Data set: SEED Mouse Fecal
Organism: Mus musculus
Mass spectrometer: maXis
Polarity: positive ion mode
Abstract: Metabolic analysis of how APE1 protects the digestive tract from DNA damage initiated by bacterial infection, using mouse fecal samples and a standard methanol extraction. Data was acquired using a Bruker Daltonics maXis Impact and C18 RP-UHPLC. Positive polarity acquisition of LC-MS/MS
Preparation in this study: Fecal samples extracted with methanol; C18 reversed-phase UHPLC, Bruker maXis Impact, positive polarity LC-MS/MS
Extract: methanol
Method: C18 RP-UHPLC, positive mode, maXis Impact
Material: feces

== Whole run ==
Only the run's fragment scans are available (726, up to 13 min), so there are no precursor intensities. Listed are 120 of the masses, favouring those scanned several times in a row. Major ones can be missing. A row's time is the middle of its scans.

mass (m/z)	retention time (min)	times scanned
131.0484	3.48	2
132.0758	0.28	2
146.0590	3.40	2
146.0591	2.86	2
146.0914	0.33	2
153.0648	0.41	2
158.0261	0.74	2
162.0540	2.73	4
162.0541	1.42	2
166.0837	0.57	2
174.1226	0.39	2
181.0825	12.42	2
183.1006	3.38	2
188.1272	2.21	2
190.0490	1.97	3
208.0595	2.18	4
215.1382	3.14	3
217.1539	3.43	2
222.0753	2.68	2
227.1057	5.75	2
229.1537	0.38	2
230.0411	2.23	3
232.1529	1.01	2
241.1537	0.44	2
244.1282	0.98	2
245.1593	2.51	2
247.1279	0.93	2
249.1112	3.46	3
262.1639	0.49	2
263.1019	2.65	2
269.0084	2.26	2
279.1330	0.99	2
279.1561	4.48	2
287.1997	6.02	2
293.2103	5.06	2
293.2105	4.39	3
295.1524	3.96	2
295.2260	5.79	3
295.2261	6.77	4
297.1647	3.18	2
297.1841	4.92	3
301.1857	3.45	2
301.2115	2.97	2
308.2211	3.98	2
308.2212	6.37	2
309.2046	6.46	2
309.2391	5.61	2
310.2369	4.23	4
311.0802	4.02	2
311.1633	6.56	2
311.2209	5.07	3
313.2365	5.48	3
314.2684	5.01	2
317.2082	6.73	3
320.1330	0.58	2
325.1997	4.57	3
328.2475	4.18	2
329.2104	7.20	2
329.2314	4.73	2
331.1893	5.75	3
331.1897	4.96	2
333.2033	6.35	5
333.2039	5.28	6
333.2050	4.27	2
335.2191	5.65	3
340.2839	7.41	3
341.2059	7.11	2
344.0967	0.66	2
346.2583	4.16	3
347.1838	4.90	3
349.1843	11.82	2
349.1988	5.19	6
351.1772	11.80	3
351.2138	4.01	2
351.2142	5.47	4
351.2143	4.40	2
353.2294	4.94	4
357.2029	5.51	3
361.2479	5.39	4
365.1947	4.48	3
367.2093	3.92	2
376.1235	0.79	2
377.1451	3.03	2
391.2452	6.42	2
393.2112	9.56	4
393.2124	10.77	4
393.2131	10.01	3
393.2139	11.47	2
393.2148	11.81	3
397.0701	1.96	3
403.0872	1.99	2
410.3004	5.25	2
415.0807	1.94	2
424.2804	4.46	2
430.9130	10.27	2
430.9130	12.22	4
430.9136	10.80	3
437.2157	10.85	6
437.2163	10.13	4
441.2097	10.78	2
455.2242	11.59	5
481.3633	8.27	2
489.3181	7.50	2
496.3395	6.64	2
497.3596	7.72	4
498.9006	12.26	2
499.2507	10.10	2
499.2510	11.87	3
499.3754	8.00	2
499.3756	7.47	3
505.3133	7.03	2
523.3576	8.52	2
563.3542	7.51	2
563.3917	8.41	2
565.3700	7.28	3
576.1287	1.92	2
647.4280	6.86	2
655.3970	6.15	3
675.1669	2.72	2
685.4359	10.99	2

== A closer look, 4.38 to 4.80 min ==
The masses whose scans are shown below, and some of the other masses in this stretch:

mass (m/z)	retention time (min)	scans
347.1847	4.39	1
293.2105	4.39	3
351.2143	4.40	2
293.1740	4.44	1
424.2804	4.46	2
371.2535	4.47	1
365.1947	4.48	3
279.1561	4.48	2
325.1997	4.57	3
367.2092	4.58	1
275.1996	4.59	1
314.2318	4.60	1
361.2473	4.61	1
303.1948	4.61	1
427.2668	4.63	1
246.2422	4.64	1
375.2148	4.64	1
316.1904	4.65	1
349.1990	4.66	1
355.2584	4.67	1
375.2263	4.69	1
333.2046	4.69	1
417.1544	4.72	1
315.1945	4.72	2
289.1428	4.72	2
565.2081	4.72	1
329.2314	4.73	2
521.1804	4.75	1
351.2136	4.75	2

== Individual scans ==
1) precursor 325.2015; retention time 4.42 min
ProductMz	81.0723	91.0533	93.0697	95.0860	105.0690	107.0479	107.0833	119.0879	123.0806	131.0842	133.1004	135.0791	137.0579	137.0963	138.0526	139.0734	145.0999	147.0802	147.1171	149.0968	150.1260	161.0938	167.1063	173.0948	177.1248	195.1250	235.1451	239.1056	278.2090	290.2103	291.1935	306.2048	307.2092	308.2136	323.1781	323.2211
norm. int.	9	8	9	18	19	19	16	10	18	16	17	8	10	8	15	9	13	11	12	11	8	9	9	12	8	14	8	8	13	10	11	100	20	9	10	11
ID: Ion formula probably C18H29O5+. A better scan would help confirm this.

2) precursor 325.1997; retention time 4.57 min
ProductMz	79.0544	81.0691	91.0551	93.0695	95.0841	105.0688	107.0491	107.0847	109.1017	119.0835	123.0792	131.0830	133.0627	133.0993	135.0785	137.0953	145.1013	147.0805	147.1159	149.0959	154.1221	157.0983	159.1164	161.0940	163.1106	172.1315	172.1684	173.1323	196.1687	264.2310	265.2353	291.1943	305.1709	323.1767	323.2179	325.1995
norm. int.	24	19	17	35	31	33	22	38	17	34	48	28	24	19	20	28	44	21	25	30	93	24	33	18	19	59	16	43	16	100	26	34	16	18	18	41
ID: Ion formula probably C18H29O5+.

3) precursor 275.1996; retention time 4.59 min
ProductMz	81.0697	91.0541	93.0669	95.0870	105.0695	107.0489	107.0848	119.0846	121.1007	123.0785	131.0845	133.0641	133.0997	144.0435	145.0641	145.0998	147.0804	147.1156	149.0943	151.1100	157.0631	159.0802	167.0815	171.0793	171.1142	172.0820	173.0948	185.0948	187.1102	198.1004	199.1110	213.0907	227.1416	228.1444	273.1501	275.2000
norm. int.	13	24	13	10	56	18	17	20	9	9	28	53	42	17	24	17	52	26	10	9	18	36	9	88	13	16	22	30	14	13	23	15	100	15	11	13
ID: Likely formula C18H26O2 ([M+H]+, ion C18H27O2+). (p = 0.83).
Peak formulas, by exact mass: 275.2000 precursor; 227.1416 C16H19O+; 187.1102 C13H15O+ (loss of C5H12O); 173.0948 C12H13O+ (loss of C6H14O); 159.0802 C11H11O+ (loss of C7H16O); 151.1100 C10H15O+ (loss of C8H12O); 149.0943 C10H13O+ (loss of C8H14O); 147.1156 C11H15+ (loss of C7H12O2); 147.0804 C10H11O+ (loss of C8H16O); 145.0998 C11H13+ (loss of C7H14O2); 145.0641 C10H9O+ (loss of C8H18O); 133.0641 C9H9O+ (loss of C9H18O); 131.0845 C10H11+ (loss of C8H16O2); 121.1007 C9H13+ (loss of C9H14O2); 119.0846 C9H11+ (loss of C9H16O2); 107.0848 C8H11+ (loss of C10H16O2); 107.0489 C7H7O+ (loss of C11H20O); 105.0695 C8H9+ (loss of C10H18O2); 91.0541 C7H7+ (loss of C11H20O2); 81.0697 C6H9+ (loss of C12H18O2)
Candidates for C18H26O2 [M+H]+, with the chance of each: Cc1cc2c(cc1O)CC1(O)CCCC(C)(C)C1CC2 (0.06); COCC1(C)CCCC2(C)c3cc(O)ccc3CCC12 (0.04); something else (0.90)

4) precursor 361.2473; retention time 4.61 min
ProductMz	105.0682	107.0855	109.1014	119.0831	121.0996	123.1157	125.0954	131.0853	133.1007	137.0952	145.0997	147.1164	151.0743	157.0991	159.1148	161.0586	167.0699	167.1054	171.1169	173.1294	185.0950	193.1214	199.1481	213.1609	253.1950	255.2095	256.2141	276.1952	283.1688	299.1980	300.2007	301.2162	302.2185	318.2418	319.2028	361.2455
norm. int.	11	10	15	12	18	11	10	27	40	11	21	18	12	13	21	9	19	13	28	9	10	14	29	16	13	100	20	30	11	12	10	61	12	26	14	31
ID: Tentative formulas, best first: C21H33N2O3+, score 0.60. The first would be C21H32N2O3 as [M+H]+. Under C21H33N2O3+: fragments: 318.2418 C20H32NO2+, 301.2162 C20H29O2+, 299.1980 C20H27O2+, 283.1688 C19H23O2+, 276.1952 C17H26NO2+, 255.2095 C19H27+, 253.1950 C19H25+, 199.1481 C15H19+, 193.1214 C12H17O2+, 185.0950 C13H13O+, 167.1054 C10H15O2+, 167.0699 C9H11O3+, 161.0586 C10H9O2+, 151.0743 C9H11O2+, 147.1164 C11H15+, 145.0997 C11H13+, 137.0952 C9H13O+, 131.0853 C10H11+, 125.0954 C8H13O+, 123.1157 C9H15+, 121.0996 C9H13+, 109.1014 C8H13+, 107.0855 C8H11+. Mass differences fit HNCO to 318.2418.

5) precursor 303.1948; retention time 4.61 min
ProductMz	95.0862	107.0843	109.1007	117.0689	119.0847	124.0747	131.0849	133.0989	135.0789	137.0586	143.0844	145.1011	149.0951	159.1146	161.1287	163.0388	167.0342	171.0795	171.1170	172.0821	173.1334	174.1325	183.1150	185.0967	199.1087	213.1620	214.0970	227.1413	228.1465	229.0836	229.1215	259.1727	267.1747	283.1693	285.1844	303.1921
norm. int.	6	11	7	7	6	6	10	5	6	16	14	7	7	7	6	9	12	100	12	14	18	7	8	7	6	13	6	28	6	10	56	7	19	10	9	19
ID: Ion formula C19H27O3+; adduct and structure open. (p = 0.99).
Peak formulas, by exact mass: 303.1921 precursor; 285.1844 C19H25O2+ (loss of H2O); 229.1215 C15H17O2+ (loss of C4H10O); 227.1413 C16H19O+ (loss of C3H8O2); 213.1620 C16H21+ (loss of C3H6O3); 183.1150 C14H15+ (loss of C5H12O3); 171.0795 C12H11O+ (loss of C7H16O2); 163.0388 C9H7O3+ (loss of C10H20); 149.0951 C10H13O+ (loss of C9H14O2); 145.1011 C11H13+ (loss of C8H14O3); 143.0844 C11H11+ (loss of C8H16O3); 137.0586 C8H9O2+ (loss of C11H18O); 135.0789 C9H11O+ (loss of C10H16O2); 131.0849 C10H11+ (loss of C9H16O3); 119.0847 C9H11+ (loss of C10H16O3); 117.0689 C9H9+ (loss of C10H18O3); 109.1007 C8H13+ (loss of C11H14O3); 107.0843 C8H11+ (loss of C11H16O3)

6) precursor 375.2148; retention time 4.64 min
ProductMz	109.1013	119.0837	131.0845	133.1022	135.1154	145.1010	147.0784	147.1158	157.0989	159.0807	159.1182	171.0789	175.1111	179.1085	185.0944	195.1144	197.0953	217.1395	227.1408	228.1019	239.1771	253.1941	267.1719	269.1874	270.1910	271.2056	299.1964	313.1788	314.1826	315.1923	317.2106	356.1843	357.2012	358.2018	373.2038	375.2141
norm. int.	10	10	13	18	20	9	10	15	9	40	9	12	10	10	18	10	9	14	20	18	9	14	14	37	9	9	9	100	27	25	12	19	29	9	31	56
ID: Ion formula C22H31O5+; adduct and structure open. (p = 0.90).
Peak formulas, by exact mass: 375.2141 precursor; 317.2106 C20H29O3+ (loss of C2H2O2); 315.1923 C20H27O3+ (loss of C2H4O2); 313.1788 C20H25O3+ (loss of C2H6O2); 271.2056 C19H27O+ (loss of C3H4O4); 269.1874 C19H25O+ (loss of C3H6O4); 267.1719 C19H23O+ (loss of C3H8O4); 253.1941 C19H25+ (loss of C3H6O5); 239.1771 C18H23+ (loss of C4H8O5); 227.1408 C16H19O+ (loss of C6H12O4); 197.0953 C14H13O+ (loss of C8H18O4); 185.0944 C13H13O+ (loss of C9H18O4); 175.1111 C12H15O+; 171.0789 C12H11O+; 147.1158 C11H15+; 145.1010 C11H13+; 135.1154 C10H15+; 131.0845 C10H11+; 109.1013 C8H13+

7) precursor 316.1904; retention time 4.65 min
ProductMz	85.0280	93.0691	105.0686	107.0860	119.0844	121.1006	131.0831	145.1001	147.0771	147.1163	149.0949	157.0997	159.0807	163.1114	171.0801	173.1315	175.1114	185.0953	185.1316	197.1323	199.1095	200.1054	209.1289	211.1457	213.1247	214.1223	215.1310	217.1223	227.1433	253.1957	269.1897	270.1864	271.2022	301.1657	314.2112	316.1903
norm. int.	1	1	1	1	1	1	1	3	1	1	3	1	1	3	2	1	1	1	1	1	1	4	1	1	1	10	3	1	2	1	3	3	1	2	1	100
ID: Ion formula probably C19H26NO3+. (p = 0.66).
Peak formulas, by exact mass: 316.1903 precursor; 301.1657 C18H23NO3+•; 217.1223 C14H17O2+ (loss of C5H9NO); 214.1223 C14H16NO+ (loss of C5H10O2); 200.1054 C13H14NO+ (loss of C6H12O2); 197.1323 C15H17+ (loss of C4H9NO3); 185.1316 C14H17+ (loss of C5H9NO3); 185.0953 C13H13O+ (loss of C6H13NO2); 175.1114 C12H15O+ (loss of C7H11NO2); 173.1315 C13H17+ (loss of C6H9NO3); 171.0801 C12H11O+ (loss of C7H15NO2); 163.1114 C11H15O+ (loss of C8H11NO2); 157.0997 C12H13+ (loss of C7H13NO3); 149.0949 C10H13O+ (loss of C9H13NO2); 147.1163 C11H15+ (loss of C8H11NO3); 145.1001 C11H13+ (loss of C8H13NO3); 121.1006 C9H13+ (loss of C10H13NO3); 119.0844 C9H11+ (loss of C10H15NO3); 105.0686 C8H9+; 93.0691 C7H9+; 85.0280 C4H5O2+

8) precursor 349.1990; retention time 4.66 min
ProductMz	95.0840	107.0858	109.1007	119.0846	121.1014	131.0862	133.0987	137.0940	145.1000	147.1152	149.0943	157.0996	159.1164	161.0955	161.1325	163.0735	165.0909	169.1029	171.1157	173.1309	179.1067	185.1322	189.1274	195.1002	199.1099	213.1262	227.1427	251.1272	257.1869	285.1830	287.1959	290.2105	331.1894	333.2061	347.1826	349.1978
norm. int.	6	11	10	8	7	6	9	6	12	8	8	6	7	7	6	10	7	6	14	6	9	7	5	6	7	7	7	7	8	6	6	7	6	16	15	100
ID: Likely formula C20H28O5 ([M+H]+, ion C20H29O5+). (p = 0.78).
Peak formulas, by exact mass: 349.1978 precursor; 331.1894 C20H27O4+ (loss of H2O); 285.1830 C19H25O2+ (loss of CH2O2 + H2O); 251.1272 C14H19O4+ (loss of C6H10O); 227.1427 C16H19O+ (loss of C4H10O4); 213.1262 C15H17O+ (loss of C5H12O4); 199.1099 C14H15O+ (loss of C6H14O4); 195.1002 C11H15O3+ (loss of C9H14O2); 189.1274 C13H17O+ (loss of C7H12O4); 185.1322 C14H17+ (loss of C6H12O5); 173.1309 C13H17+ (loss of C7H12O5); 171.1157 C13H15+ (loss of C7H14O5); 165.0909 C10H13O2+ (loss of C10H16O3); 163.0735 C10H11O2+ (loss of C10H18O3); 161.1325 C12H17+ (loss of C8H12O5); 161.0955 C11H13O+ (loss of C9H16O4); 159.1164 C12H15+ (loss of C8H14O5); 157.0996 C12H13+ (loss of C8H16O5); 149.0943 C10H13O+; 147.1152 C11H15+; 145.1000 C11H13+; 121.1014 C9H13+; 119.0846 C9H11+; 109.1007 C8H13+; 107.0858 C8H11+

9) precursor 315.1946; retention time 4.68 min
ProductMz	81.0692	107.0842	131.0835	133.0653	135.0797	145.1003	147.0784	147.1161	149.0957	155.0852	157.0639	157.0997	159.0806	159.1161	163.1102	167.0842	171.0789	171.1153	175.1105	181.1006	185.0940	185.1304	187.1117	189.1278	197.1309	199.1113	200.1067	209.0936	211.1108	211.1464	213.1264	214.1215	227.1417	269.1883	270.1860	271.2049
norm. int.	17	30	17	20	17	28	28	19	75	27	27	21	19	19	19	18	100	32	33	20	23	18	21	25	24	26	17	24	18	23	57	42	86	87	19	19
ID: Ion formula C20H27O3+; adduct and structure open. (p = 0.99).
Peak formulas, by exact mass: 271.2049 C19H27O+ (loss of CO2); 269.1883 C19H25O+ (loss of CH2O2); 227.1417 C16H19O+ (loss of C4H8O2); 213.1264 C15H17O+ (loss of C5H10O2); 211.1464 C16H19+ (loss of C4H8O3); 211.1108 C15H15O+ (loss of C5H12O2); 199.1113 C14H15O+ (loss of C6H12O2); 197.1309 C15H17+ (loss of C5H10O3); 187.1117 C13H15O+ (loss of C7H12O2); 181.1006 C14H13+ (loss of C6H14O3); 175.1105 C12H15O+ (loss of C8H12O2); 171.1153 C13H15+ (loss of C7H12O3); 171.0789 C12H11O+ (loss of C8H16O2); 167.0842 C13H11+ (loss of C7H16O3); 163.1102 C11H15O+ (loss of C9H12O2); 159.1161 C12H15+ (loss of C8H12O3); 157.0997 C12H13+ (loss of C8H14O3); 157.0639 C11H9O+ (loss of C9H18O2); 155.0852 C12H11+ (loss of C8H16O3); 149.0957 C10H13O+ (loss of C10H14O2); 147.1161 C11H15+ (loss of C9H12O3); 145.1003 C11H13+ (loss of C9H14O3); 135.0797 C9H11O+ (loss of C11H16O2); 107.0842 C8H11+; 81.0692 C6H9+

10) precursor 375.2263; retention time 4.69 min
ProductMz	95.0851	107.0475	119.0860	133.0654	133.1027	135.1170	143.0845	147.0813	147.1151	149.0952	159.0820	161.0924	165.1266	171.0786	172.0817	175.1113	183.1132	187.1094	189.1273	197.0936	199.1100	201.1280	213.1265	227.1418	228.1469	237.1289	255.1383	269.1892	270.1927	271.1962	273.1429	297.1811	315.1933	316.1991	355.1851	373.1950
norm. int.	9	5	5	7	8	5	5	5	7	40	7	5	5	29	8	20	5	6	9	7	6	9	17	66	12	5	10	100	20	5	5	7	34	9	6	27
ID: Ion formula probably C21H31N2O4+. (p = 0.55).
Peak formulas, by exact mass: 315.1933 C20H27O3+ (loss of CH4N2O); 269.1892 C19H25O+ (loss of C2H6N2O3); 227.1418 C16H19O+ (loss of C5H12N2O3); 213.1265 C15H17O+ (loss of C6H14N2O3); 199.1100 C14H15O+ (loss of C7H16N2O3); 189.1273 C13H17O+ (loss of C8H14N2O3); 175.1113 C12H15O+; 171.0786 C12H11O+; 165.1266 C11H17O+; 149.0952 C10H13O+; 147.1151 C11H15+; 143.0845 C11H11+; 135.1170 C10H15+; 95.0851 C7H11+

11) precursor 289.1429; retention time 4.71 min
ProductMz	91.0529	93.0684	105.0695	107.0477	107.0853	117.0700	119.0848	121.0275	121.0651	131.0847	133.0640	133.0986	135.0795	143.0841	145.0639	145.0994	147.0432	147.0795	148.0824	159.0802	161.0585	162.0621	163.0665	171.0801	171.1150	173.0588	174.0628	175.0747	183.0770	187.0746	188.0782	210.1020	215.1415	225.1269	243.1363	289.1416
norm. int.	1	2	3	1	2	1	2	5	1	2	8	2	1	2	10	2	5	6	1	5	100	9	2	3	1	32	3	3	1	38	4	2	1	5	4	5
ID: Ion formula C17H21O4+; adduct and structure open. (p = 1.00).
Peak formulas, by exact mass: 289.1416 precursor; 225.1269 C16H17O+ (loss of CH2O2 + H2O); 187.0746 C12H11O2+ (loss of C5H10O2); 173.0588 C11H9O2+ (loss of C6H12O2); 161.0585 C10H9O2+ (loss of C7H12O2); 159.0802 C11H11O+ (loss of C6H10O3); 147.0795 C10H11O+ (loss of C7H10O3); 147.0432 C9H7O2+ (loss of C8H14O2); 145.0639 C10H9O+ (loss of C7H12O3); 133.0640 C9H9O+ (loss of C8H12O3); 121.0275 C7H5O2+ (loss of C10H16O2)

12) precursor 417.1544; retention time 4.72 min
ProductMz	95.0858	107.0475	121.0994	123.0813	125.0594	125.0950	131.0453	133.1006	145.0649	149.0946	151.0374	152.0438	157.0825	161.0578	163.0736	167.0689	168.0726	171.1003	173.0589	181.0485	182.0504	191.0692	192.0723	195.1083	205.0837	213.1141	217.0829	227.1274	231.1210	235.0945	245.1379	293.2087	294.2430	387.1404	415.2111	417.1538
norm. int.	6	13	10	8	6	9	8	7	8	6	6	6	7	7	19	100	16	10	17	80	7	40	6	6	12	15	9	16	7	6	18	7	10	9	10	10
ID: Ion formula C22H25O8+; adduct and structure open. (p = 0.97).
Peak formulas, by exact mass: 417.1538 precursor; 387.1404 C21H23O7+ (loss of CH2O); 235.0945 C13H15O4+ (loss of C9H10O4); 231.1210 C11H19O5+ (loss of C11H6O3); 227.1274 C12H19O4+ (loss of C10H6O4); 205.0837 C12H13O3+; 191.0692 C11H11O3+; 181.0485 C9H9O4+; 173.0589 C11H9O2+; 171.1003 C9H15O3+; 167.0689 C9H11O3+; 163.0736 C10H11O2+; 151.0374 C8H7O3+; 149.0946 C10H13O+; 145.0649 C10H9O+; 125.0950 C8H13O+; 125.0594 C7H9O2+; 95.0858 C7H11+

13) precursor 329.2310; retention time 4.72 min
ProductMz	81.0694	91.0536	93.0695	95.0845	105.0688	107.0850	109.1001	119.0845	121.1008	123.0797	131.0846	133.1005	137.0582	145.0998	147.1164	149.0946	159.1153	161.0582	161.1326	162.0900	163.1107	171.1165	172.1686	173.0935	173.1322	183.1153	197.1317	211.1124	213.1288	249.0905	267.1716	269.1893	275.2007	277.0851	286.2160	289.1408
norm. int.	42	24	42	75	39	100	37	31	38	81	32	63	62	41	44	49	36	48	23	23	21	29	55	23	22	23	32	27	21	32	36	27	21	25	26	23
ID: Ion formula probably C18H33O5+. (p = 0.62).
Peak formulas, by exact mass: 275.2007 C18H27O2+ (loss of 3 H2O); 197.1317 C15H17+; 173.1322 C13H17+; 171.1165 C13H15+; 163.1107 C11H15O+; 161.0582 C10H9O2+; 159.1153 C12H15+; 149.0946 C10H13O+; 147.1164 C11H15+; 145.0998 C11H13+; 137.0582 C8H9O2+; 131.0846 C10H11+; 123.0797 C8H11O+; 121.1008 C9H13+; 119.0845 C9H11+; 109.1001 C8H13+; 107.0850 C8H11+; 105.0688 C8H9+; 95.0845 C7H11+; 93.0695 C7H9+; 91.0536 C7H7+; 81.0694 C6H9+

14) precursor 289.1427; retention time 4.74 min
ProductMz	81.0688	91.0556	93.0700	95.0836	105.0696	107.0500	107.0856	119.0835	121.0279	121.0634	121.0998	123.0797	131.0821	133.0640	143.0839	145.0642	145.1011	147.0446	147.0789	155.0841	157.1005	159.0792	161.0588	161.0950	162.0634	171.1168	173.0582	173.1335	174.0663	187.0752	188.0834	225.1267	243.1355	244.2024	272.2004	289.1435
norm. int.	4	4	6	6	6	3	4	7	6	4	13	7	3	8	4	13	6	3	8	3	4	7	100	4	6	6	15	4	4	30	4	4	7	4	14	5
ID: Ion formula C17H21O4+; adduct and structure open. (p = 1.00). Likely class: Prenol lipids.
Peak formulas, by exact mass: 289.1435 precursor; 243.1355 C16H19O2+ (loss of CH2O2); 225.1267 C16H17O+ (loss of CH2O2 + H2O); 187.0752 C12H11O2+ (loss of C5H10O2); 173.0582 C11H9O2+ (loss of C6H12O2); 171.1168 C13H15+ (loss of C4H6O4); 161.0588 C10H9O2+ (loss of C7H12O2); 159.0792 C11H11O+ (loss of C6H10O3); 157.1005 C12H13+ (loss of C5H8O4); 147.0789 C10H11O+ (loss of C7H10O3); 145.1011 C11H13+ (loss of C6H8O4); 145.0642 C10H9O+ (loss of C7H12O3); 143.0839 C11H11+ (loss of C6H10O4); 133.0640 C9H9O+ (loss of C8H12O3); 123.0797 C8H11O+ (loss of C9H10O3); 121.0998 C9H13+ (loss of C8H8O4); 121.0634 C8H9O+ (loss of C9H12O3); 121.0279 C7H5O2+ (loss of C10H16O2); 107.0856 C8H11+ (loss of C9H10O4); 105.0696 C8H9+ (loss of C9H12O4); 93.0700 C7H9+ (loss of C10H12O4); 81.0688 C6H9+

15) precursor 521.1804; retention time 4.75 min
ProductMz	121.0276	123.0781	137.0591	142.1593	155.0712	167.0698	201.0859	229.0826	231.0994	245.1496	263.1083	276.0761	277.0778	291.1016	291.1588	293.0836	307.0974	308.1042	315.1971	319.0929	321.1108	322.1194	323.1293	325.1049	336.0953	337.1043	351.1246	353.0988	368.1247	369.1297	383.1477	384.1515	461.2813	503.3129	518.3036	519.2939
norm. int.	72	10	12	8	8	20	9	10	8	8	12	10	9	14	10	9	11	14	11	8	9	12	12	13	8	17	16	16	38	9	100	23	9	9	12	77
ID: Ion formula C29H29O9+; adduct and structure open. (p = 0.93).
Peak formulas, by exact mass: 383.1477 C22H23O6+ (loss of C7H6O3); 368.1247 C21H20O6+•; 353.0988 C20H17O6+ (loss of C9H12O3); 337.1043 C20H17O5+ (loss of C9H12O4); 325.1049 C19H17O5+ (loss of C10H12O4); 322.1194 C20H18O4+•; 321.1108 C20H17O4+; 308.1042 C19H16O4+•; 293.0836 C11H17O9+; 291.1588 C17H23O4+; 291.1016 C19H15O3+; 276.0761 C18H12O3+•; 231.0994 C14H15O3+; 167.0698 C9H11O3+; 137.0591 C8H9O2+; 121.0276 C7H5O2+

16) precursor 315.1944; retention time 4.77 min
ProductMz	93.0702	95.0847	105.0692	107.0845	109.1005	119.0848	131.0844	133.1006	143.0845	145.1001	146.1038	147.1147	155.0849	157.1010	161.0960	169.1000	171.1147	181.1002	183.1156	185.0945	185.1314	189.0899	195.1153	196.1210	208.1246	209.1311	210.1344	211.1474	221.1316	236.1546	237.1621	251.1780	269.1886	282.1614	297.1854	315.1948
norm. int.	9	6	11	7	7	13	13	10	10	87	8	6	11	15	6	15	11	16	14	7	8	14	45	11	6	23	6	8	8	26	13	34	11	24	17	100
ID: Ion formula C20H27O3+; adduct and structure open. (p = 1.00).
Peak formulas, by exact mass: 315.1948 precursor; 282.1614 C19H22O2+•; 269.1886 C19H25O+ (loss of CH2O2); 251.1780 C19H23+ (loss of CH2O2 + H2O); 237.1621 C18H21+ (loss of C2H6O3); 236.1546 C18H20+•; 221.1316 C17H17+; 211.1474 C16H19+ (loss of C4H8O3); 209.1311 C16H17+ (loss of C4H10O3); 195.1153 C15H15+ (loss of C5H12O3); 189.0899 C12H13O2+ (loss of C8H14O); 185.1314 C14H17+ (loss of C6H10O3); 185.0945 C13H13O+ (loss of C7H14O2); 183.1156 C14H15+ (loss of C6H12O3); 181.1002 C14H13+ (loss of C6H14O3); 169.1000 C13H13+ (loss of C7H14O3); 161.0960 C11H13O+ (loss of C9H14O2); 157.1010 C12H13+ (loss of C8H14O3); 155.0849 C12H11+ (loss of C8H16O3); 145.1001 C11H13+ (loss of C9H14O3); 143.0845 C11H11+ (loss of C9H16O3); 131.0844 C10H11+ (loss of C10H16O3); 119.0848 C9H11+ (loss of C11H16O3); 109.1005 C8H13+; 107.0845 C8H11+; 105.0692 C8H9+; 95.0847 C7H11+; 93.0702 C7H9+

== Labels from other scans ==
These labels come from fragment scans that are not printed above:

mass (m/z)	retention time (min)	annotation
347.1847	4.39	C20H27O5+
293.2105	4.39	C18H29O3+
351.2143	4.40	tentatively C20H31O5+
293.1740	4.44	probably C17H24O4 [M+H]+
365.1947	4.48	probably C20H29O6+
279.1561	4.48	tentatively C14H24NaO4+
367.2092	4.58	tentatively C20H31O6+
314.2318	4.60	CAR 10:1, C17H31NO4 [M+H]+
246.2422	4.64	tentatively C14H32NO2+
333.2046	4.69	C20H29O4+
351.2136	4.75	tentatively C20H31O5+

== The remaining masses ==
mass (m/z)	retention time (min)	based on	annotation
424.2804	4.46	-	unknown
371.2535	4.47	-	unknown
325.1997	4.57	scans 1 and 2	tentatively C18H29O5+
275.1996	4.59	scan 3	probably C18H26O2 [M+H]+
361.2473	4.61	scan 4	unknown
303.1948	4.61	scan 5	C19H27O3+
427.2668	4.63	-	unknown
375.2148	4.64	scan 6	C22H31O5+
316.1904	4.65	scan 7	tentatively C19H26NO3+
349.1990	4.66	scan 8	probably C20H28O5 [M+H]+
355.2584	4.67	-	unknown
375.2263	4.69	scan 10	tentatively C21H31N2O4+
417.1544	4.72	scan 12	C22H25O8+
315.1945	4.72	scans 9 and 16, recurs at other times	C20H27O3+ (perhaps background, or a peak's tail)
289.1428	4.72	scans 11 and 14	C17H21O4+
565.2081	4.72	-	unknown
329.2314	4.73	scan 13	tentatively C18H33O5+
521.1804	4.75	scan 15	C29H29O9+